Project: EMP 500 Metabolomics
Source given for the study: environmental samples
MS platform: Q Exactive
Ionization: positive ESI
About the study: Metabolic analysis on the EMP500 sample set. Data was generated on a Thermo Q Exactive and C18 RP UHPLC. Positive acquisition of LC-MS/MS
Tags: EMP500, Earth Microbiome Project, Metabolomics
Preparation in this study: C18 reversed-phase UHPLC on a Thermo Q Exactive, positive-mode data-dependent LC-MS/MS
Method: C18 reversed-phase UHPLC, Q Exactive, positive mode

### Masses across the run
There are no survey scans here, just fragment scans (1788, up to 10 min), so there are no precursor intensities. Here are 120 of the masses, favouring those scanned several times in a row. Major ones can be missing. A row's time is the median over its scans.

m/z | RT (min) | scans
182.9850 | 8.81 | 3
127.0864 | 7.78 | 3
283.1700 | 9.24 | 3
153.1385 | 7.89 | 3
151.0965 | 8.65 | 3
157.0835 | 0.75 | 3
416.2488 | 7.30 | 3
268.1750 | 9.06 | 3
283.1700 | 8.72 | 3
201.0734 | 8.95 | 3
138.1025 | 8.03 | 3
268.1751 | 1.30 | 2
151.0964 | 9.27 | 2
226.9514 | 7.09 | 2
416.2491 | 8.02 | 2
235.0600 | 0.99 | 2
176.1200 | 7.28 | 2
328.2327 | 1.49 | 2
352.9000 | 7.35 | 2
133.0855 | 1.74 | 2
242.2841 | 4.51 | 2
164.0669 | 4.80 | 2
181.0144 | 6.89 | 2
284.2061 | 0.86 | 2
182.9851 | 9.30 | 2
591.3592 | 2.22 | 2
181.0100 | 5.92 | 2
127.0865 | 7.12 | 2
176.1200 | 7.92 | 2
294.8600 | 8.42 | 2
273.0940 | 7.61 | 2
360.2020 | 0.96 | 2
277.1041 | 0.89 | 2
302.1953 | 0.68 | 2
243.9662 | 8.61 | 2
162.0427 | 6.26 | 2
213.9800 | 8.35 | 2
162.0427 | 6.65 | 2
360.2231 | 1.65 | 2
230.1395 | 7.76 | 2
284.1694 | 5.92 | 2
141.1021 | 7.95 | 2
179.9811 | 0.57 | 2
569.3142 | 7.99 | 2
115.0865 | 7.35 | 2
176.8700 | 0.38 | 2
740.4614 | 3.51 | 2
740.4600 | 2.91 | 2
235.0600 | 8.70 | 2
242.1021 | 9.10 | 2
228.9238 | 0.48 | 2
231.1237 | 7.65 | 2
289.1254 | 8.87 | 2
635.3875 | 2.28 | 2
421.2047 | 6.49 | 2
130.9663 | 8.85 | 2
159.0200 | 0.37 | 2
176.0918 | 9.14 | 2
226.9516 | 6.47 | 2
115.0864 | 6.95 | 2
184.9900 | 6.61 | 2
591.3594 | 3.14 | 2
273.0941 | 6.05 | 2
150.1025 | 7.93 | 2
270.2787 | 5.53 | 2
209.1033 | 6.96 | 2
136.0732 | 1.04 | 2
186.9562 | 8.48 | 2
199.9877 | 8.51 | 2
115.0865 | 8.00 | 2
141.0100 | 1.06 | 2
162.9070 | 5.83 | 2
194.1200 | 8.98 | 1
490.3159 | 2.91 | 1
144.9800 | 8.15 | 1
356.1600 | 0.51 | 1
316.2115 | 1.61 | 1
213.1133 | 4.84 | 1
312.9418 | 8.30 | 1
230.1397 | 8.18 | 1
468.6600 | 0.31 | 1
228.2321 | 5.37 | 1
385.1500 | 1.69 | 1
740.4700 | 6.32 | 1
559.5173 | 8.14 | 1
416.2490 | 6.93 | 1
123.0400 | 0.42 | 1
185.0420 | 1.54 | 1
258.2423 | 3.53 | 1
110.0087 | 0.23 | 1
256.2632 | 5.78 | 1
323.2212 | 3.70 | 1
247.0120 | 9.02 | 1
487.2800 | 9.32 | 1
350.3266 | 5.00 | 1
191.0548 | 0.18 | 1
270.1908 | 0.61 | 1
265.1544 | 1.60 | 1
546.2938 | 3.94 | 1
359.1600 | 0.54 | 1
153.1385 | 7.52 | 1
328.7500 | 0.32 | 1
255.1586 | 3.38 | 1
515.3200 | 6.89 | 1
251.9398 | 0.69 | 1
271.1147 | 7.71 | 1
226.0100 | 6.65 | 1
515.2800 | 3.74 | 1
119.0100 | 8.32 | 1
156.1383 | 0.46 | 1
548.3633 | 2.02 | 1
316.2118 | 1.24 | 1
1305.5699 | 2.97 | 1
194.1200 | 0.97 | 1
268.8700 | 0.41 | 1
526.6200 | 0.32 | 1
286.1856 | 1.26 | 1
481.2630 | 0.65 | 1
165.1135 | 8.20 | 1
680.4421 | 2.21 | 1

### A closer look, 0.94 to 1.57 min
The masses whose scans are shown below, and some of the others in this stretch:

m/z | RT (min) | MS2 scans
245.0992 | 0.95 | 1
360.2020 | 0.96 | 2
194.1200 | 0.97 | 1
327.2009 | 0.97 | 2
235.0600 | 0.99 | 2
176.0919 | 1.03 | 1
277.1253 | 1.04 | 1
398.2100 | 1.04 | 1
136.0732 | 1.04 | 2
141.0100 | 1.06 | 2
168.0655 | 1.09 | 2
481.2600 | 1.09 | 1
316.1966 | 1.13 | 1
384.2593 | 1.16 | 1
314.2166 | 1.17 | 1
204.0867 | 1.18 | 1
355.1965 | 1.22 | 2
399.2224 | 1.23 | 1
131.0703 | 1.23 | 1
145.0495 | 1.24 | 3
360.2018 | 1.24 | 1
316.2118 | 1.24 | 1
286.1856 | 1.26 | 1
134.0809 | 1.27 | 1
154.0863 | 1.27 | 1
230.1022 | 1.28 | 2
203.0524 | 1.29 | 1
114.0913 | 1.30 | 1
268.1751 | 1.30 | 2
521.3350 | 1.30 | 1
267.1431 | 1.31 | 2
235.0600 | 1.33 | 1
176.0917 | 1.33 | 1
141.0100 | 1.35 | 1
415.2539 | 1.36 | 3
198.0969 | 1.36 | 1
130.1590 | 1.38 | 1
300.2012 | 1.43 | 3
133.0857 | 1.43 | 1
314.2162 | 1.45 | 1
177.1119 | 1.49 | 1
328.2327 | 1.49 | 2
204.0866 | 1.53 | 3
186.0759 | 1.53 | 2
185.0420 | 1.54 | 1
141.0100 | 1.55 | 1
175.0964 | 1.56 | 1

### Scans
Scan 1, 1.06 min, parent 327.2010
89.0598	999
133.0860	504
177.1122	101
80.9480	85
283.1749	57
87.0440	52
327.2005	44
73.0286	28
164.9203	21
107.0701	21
Composition C14H31O8+; not identified further. Confidence 1.00. Likely class: Organooxygen compounds.
Assigned peaks:
  327.2005 precursor
  283.1749 C12H27O7+ (C2H4O lost)
  89.0598 C4H9O2+
  87.0440 C4H7O2+

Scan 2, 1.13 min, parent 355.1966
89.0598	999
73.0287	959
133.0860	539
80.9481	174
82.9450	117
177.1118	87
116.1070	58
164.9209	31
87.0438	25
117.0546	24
Likely formula C15H30O9 ([M+H]+, ion C15H31O9+). Confidence 0.97. Likely class: Carboxylic acids and derivatives.
Assigned peaks:
  89.0598 C4H9O2+
  73.0287 C3H5O2+
Structure candidates for C15H30O9 [M+H]+, most likely first:
  O=COCCOCCOCCOCCOCCOCCOCCO (in silico) (22%)
  not listed (78%)

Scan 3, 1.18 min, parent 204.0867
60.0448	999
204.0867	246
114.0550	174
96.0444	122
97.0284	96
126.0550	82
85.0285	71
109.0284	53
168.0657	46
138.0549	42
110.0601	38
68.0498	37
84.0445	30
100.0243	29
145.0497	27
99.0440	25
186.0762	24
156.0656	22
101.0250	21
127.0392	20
Composition C8H14NO5+; not identified further. Confidence 1.00.
Assigned peaks:
  204.0867 precursor
  168.0657 C8H10NO3+ (2 H2O lost)
  138.0549 C7H8NO2+
  126.0550 C6H8NO2+ (C2H6O3 lost)
  114.0550 C5H8NO2+ (C3H6O3 lost)
  109.0284 C6H5O2+
  97.0284 C5H5O2+
  96.0444 C5H6NO+
  85.0285 C4H5O2+
  60.0448 C2H6NO+

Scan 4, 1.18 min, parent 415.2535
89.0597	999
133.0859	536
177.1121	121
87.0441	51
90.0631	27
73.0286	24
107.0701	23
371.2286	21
Formula C18H38O10, ion [M+H]+. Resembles Nonaethylene glycol (OCCOCCOCCOCCOCCOCCOCCOCCOCCO) but not peak for peak; possibly an isomer.
Assigned peaks:
  371.2286 C16H35O9+ (C2H4O lost)
  107.0701 C4H11O3+
  89.0597 C4H9O2+
  87.0441 C4H7O2+

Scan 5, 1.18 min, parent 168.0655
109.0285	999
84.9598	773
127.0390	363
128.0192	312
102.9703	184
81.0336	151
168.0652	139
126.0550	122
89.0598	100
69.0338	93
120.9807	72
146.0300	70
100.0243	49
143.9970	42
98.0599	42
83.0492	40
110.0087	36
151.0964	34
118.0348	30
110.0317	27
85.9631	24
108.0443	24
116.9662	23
Composition C8H10NO3+; not identified further. Confidence 0.98.
Assigned peaks:
  168.0652 precursor
  127.0390 C6H7O3+ (C2H3N lost)
  126.0550 C6H8NO2+ (C2H2O lost)
  109.0285 C6H5O2+ (C2H5NO lost)
  98.0599 C5H8NO+ (C3H2O2 lost)
  81.0336 C5H5O+ (C3H5NO2 lost)
  69.0338 C4H5O+ (C4H5NO2 lost)

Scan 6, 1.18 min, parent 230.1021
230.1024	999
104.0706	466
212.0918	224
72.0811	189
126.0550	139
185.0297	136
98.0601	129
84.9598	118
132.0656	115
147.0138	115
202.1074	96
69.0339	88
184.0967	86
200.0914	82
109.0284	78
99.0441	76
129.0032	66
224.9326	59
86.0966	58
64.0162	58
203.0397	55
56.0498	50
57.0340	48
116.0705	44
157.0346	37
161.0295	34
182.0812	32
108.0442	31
Composition C10H16NO5+; not identified further. Confidence 0.99.
Assigned peaks:
  230.1024 precursor
  212.0918 C10H14NO4+ (H2O lost)
  202.1074 C9H16NO4+ (CO lost)
  200.0914 C9H14NO4+ (CH2O lost)
  184.0967 C9H14NO3+ (CH2O2 lost)
  182.0812 C9H12NO3+ (CH4O2 lost)
  132.0656 C5H10NO3+ (C5H6O2 lost)
  126.0550 C6H8NO2+
  116.0705 C5H10NO2+
  109.0284 C6H5O2+
  108.0442 C6H6NO+
  104.0706 C4H10NO2+
  99.0441 C5H7O2+
  98.0601 C5H8NO+
  86.0966 C5H12N+
  72.0811 C4H10N+
  69.0339 C4H5O+
  57.0340 C3H5O+
  56.0498 C3H6N+

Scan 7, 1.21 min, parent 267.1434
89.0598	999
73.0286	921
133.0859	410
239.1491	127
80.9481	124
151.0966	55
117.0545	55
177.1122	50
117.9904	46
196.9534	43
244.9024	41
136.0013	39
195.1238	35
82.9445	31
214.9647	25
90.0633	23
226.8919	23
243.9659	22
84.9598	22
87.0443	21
Likely formula C11H22O7 ([M+H]+, ion C11H23O7+). Confidence 0.97. Likely class: Carboxylic acids and derivatives.
Assigned peaks:
  239.1491 C10H23O6+ (CO lost)
  151.0966 C6H15O4+
  117.0545 C5H9O3+
  89.0598 C4H9O2+
  73.0286 C3H5O2+
Structure candidates for C11H22O7 [M+H]+, most likely first:
  O=COCCOCCOCCOCCOCCO (in silico) (22%)
  not listed (78%)

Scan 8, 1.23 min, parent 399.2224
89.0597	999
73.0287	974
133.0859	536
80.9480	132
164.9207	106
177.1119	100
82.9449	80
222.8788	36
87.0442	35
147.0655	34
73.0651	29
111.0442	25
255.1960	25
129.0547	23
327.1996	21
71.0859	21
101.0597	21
Likely formula C17H34O10 ([M+H]+, ion C17H35O10+). Confidence 0.92.
Assigned peaks:
  89.0597 C4H9O2+
  73.0287 C3H5O2+
Structure candidates for C17H34O10 [M+H]+, most likely first:
  O=COCCOCCOCCOCCOCCOCCOCCOCCO (in silico) (17%)
  O=C(O)CCOCCOCCOCCOCCOCCOCCOCCO (15%)
  not listed (68%)

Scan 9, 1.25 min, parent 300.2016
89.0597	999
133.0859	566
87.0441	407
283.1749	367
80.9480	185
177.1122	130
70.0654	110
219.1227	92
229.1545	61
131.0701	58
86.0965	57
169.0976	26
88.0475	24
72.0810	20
Hexaethylene glycol, OCCOCCOCCOCCOCCOCCO; C12H26O7, [M+NH4]+. No standard was run. Confidence 0.90. Likely class: Organooxygen compounds.
Assigned peaks:
  283.1749 C12H27O7+ (NH3 lost)
  219.1227 C10H19O5+
  131.0701 C6H11O3+
  89.0597 C4H9O2+ (*CCOCCO)
  87.0441 C4H7O2+
Structure candidates for C12H26O7 [M+NH4]+, most likely first:
  Hexaethylene glycol, OCCOCCOCCOCCOCCOCCO (90%)
  not listed (10%)

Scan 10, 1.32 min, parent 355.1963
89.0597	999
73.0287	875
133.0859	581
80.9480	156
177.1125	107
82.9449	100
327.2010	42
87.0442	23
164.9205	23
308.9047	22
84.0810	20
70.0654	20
Likely formula C15H30O9 ([M+H]+, ion C15H31O9+). Confidence 0.97. Likely class: Carboxylic acids and derivatives.
Assigned peaks:
  327.2010 C14H31O8+ (CO lost)
  89.0597 C4H9O2+
  73.0287 C3H5O2+
Structure candidates for C15H30O9 [M+H]+, most likely first:
  O=COCCOCCOCCOCCOCCOCCOCCO (in silico) (22%)
  not listed (78%)

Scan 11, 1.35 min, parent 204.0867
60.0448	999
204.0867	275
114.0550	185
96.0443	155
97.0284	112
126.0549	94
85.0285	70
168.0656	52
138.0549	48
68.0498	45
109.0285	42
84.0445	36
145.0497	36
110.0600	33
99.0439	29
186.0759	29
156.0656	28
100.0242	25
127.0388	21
Composition C8H14NO5+; not identified further. Confidence 1.00. Likely class: Organooxygen compounds.
Assigned peaks:
  204.0867 precursor
  168.0656 C8H10NO3+ (2 H2O lost)
  138.0549 C7H8NO2+
  126.0549 C6H8NO2+ (C2H6O3 lost)
  114.0550 C5H8NO2+ (C3H6O3 lost)
  109.0285 C6H5O2+
  97.0284 C5H5O2+
  96.0443 C5H6NO+
  85.0285 C4H5O2+
  68.0498 C4H6N+
  60.0448 C2H6NO+

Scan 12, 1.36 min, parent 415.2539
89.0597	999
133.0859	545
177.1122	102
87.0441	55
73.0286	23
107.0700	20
Tentative: Nonaethylene glycol (C18H38O10, [M+H]+), OCCOCCOCCOCCOCCOCCOCCOCCOCCO, or a close isomer.
Assigned peaks:
  107.0700 C4H11O3+
  89.0597 C4H9O2+
  87.0441 C4H7O2+

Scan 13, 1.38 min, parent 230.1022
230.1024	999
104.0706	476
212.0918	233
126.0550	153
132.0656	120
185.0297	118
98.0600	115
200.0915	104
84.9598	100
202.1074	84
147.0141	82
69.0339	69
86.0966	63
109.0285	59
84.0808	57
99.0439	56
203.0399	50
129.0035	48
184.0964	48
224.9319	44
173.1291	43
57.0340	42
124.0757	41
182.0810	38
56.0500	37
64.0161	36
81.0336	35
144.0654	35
Composition C10H16NO5+; not identified further. Confidence 0.99.
Assigned peaks:
  230.1024 precursor
  212.0918 C10H14NO4+ (H2O lost)
  202.1074 C9H16NO4+ (CO lost)
  200.0915 C9H14NO4+ (CH2O lost)
  184.0964 C9H14NO3+ (CH2O2 lost)
  182.0810 C9H12NO3+ (CH4O2 lost)
  144.0654 C6H10NO3+ (C4H6O2 lost)
  132.0656 C5H10NO3+ (C5H6O2 lost)
  126.0550 C6H8NO2+
  124.0757 C7H10NO+
  109.0285 C6H5O2+
  104.0706 C4H10NO2+
  99.0439 C5H7O2+
  98.0600 C5H8NO+
  86.0966 C5H12N+
  84.0808 C5H10N+
  81.0336 C5H5O+
  69.0339 C4H5O+
  57.0340 C3H5O+
  56.0500 C3H6N+

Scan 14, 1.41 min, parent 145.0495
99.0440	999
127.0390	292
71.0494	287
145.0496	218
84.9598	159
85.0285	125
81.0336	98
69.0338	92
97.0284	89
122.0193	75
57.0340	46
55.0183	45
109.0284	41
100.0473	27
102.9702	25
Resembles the [M+H-H2O]+ spectrum of Monomethyl glutaric acid (COC(=O)CCCC(=O)O, m/z 129.0546); the precursor differs by +O. 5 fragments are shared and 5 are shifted. That gives C6H9O4+. Most simply an extra oxygen (hydroxylated or oxidized form), position undetermined. Treat the relationship as a lead only.
Assigned peaks:
  145.0496 precursor
  127.0390 C6H7O3+ (H2O lost)
  99.0440 C5H7O2+ (CH2O2 lost)
  97.0284 C5H5O2+ (CH4O2 lost)
  85.0285 C4H5O2+ (C2H4O2 lost)
  81.0336 C5H5O+ (CH2O2 + H2O lost)
  71.0494 C4H7O+ (C2H2O3 lost)
  69.0338 C4H5O+ (C2H4O3 lost)
  57.0340 C3H5O+ (C3H4O3 lost)
  55.0183 C3H3O+ (C3H6O3 lost)

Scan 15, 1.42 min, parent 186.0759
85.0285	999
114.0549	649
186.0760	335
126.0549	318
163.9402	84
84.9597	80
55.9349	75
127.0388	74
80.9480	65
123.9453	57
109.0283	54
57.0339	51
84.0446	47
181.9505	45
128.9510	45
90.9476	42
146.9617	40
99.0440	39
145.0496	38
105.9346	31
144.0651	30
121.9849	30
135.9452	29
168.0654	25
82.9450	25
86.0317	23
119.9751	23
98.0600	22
Composition C8H12NO4+; not identified further. Confidence 0.99.
Assigned peaks:
  186.0760 precursor
  127.0388 C6H7O3+ (C2H5NO lost)
  126.0549 C6H8NO2+ (C2H4O2 lost)
  114.0549 C5H8NO2+ (C3H4O2 lost)
  109.0283 C6H5O2+ (C2H7NO2 lost)
  85.0285 C4H5O2+
  84.0446 C4H6NO+
  57.0339 C3H5O+

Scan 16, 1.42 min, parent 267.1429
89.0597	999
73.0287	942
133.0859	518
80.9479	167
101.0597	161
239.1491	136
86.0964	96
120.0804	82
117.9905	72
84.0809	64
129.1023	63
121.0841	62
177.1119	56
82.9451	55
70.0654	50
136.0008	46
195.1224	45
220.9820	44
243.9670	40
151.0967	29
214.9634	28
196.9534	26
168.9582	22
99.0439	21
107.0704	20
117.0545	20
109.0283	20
Likely formula C11H22O7 ([M+H]+, ion C11H23O7+). Confidence 0.95. Likely class: Carboxylic acids and derivatives.
Assigned peaks:
  239.1491 C10H23O6+ (CO lost)
  195.1224 C8H19O5+ (C3H4O2 lost)
  101.0597 C5H9O2+
  89.0597 C4H9O2+
  73.0287 C3H5O2+
Structure candidates for C11H22O7 [M+H]+, most likely first:
  O=COCCOCCOCCOCCOCCO (in silico) (22%)
  not listed (78%)

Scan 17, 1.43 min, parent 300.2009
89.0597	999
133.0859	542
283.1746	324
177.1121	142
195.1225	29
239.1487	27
Hexaethylene glycol, OCCOCCOCCOCCOCCOCCO; C12H26O7, [M+NH4]+. No standard was run. Confidence 0.95.
Assigned peaks:
  283.1746 C12H27O7+ (NH3 lost)
  89.0597 C4H9O2+ (*CCOCCO)
Structure candidates for C12H26O7 [M+NH4]+, most likely first:
  Hexaethylene glycol, OCCOCCOCCOCCOCCOCCO (95%)
  not listed (5%)

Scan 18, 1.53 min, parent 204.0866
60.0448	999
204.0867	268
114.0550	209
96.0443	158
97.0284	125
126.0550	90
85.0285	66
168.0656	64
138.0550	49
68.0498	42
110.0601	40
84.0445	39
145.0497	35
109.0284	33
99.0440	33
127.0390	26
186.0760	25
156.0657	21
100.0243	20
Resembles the [M+H-H2O]+ spectrum of Glucosamine (NC1C(O)OC(CO)C(O)C1O, m/z 162.0761); the precursor differs by +C2H2O. (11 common, 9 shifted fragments) Ion formula C8H14NO5+. The formula is firmer than the structure.
Assigned peaks:
  204.0867 precursor
  186.0760 C8H12NO4+ (H2O lost)
  168.0656 C8H10NO3+ (2 H2O lost)
  156.0657 C7H10NO3+ (CH4O2 lost)
  145.0497 C6H9O4+ (C2H5NO lost)
  138.0550 C7H8NO2+
  127.0390 C6H7O3+ (C2H7NO2 lost)
  126.0550 C6H8NO2+ (C2H6O3 lost)
  114.0550 C5H8NO2+ (C3H6O3 lost)
  110.0601 C6H8NO+ (C2H6O4 lost)
  109.0284 C6H5O2+
  99.0440 C5H7O2+
  97.0284 C5H5O2+
  96.0443 C5H6NO+
  85.0285 C4H5O2+
  84.0445 C4H6NO+
  68.0498 C4H6N+
  60.0448 C2H6NO+

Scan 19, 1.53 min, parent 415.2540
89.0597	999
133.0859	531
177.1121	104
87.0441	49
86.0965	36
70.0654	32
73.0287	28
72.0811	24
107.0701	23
Tentative: Nonaethylene glycol (C18H38O10, [M+H]+), OCCOCCOCCOCCOCCOCCOCCOCCOCCO, or a close isomer. Belongs to Organic oxygen compounds / Organooxygen compounds.
Assigned peaks:
  107.0701 C4H11O3+
  89.0597 C4H9O2+
  87.0441 C4H7O2+

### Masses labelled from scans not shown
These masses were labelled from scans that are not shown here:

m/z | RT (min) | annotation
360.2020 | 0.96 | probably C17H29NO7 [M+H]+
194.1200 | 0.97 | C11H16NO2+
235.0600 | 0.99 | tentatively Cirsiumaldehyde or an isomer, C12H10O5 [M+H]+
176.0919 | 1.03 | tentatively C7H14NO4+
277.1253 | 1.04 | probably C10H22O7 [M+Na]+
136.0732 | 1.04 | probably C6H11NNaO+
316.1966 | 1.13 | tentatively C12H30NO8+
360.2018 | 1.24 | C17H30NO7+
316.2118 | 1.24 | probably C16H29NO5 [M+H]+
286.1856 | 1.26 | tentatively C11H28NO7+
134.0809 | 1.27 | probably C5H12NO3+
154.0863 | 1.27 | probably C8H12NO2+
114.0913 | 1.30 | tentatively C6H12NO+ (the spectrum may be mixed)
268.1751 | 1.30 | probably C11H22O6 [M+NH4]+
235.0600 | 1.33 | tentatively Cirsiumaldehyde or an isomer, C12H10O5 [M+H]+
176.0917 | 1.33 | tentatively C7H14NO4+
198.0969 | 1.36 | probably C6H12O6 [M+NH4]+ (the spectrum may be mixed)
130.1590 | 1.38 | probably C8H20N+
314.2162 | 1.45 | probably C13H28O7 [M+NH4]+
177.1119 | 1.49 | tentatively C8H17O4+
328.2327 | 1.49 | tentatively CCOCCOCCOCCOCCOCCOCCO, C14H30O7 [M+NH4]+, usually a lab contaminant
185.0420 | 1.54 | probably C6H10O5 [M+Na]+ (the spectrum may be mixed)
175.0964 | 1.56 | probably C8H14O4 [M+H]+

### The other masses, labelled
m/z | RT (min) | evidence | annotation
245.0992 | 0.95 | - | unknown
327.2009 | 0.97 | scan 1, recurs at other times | C14H31O8+ (perhaps background, or a peak's tail)
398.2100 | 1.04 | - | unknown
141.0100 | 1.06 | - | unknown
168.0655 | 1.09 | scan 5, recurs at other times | C8H10NO3+ (perhaps background, or a peak's tail)
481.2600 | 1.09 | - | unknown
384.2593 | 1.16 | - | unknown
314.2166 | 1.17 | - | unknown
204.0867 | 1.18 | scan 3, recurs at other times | C8H14NO5+ (perhaps background, or a peak's tail)
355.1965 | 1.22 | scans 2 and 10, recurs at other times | probably C15H30O9 [M+H]+ (perhaps background, or a peak's tail)
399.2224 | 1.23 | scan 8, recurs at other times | probably C17H34O10 [M+H]+ (perhaps background, or a peak's tail)
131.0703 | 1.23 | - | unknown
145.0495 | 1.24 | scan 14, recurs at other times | C6H9O4+ (perhaps background, or a peak's tail)
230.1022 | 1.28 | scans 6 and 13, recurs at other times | C10H16NO5+ (perhaps background, or a peak's tail)
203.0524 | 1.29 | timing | probably [M+Na]+ of the molecule that gives 198.0969 (C6H12O6)
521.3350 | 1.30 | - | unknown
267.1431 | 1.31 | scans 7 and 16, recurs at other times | probably C11H22O7 [M+H]+ (perhaps background, or a peak's tail)
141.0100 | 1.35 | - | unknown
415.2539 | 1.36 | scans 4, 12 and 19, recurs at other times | tentatively Nonaethylene glycol or an isomer, C18H38O10 [M+H]+, usually a lab contaminant (perhaps background, or a peak's tail)
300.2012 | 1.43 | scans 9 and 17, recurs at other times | Hexaethylene glycol, C12H26O7 [M+NH4]+, usually a lab contaminant (perhaps background, or a peak's tail)
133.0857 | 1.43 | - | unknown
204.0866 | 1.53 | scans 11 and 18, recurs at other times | C8H14NO5+ (perhaps background, or a peak's tail)
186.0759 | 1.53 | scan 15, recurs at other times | C8H12NO4+ (perhaps background, or a peak's tail)
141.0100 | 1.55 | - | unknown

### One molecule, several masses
- At 1.36 min, 2 masses probably come from one molecule, C6H12O6: 198.0969 [M+NH4]+ and 203.0524 [M+Na]+.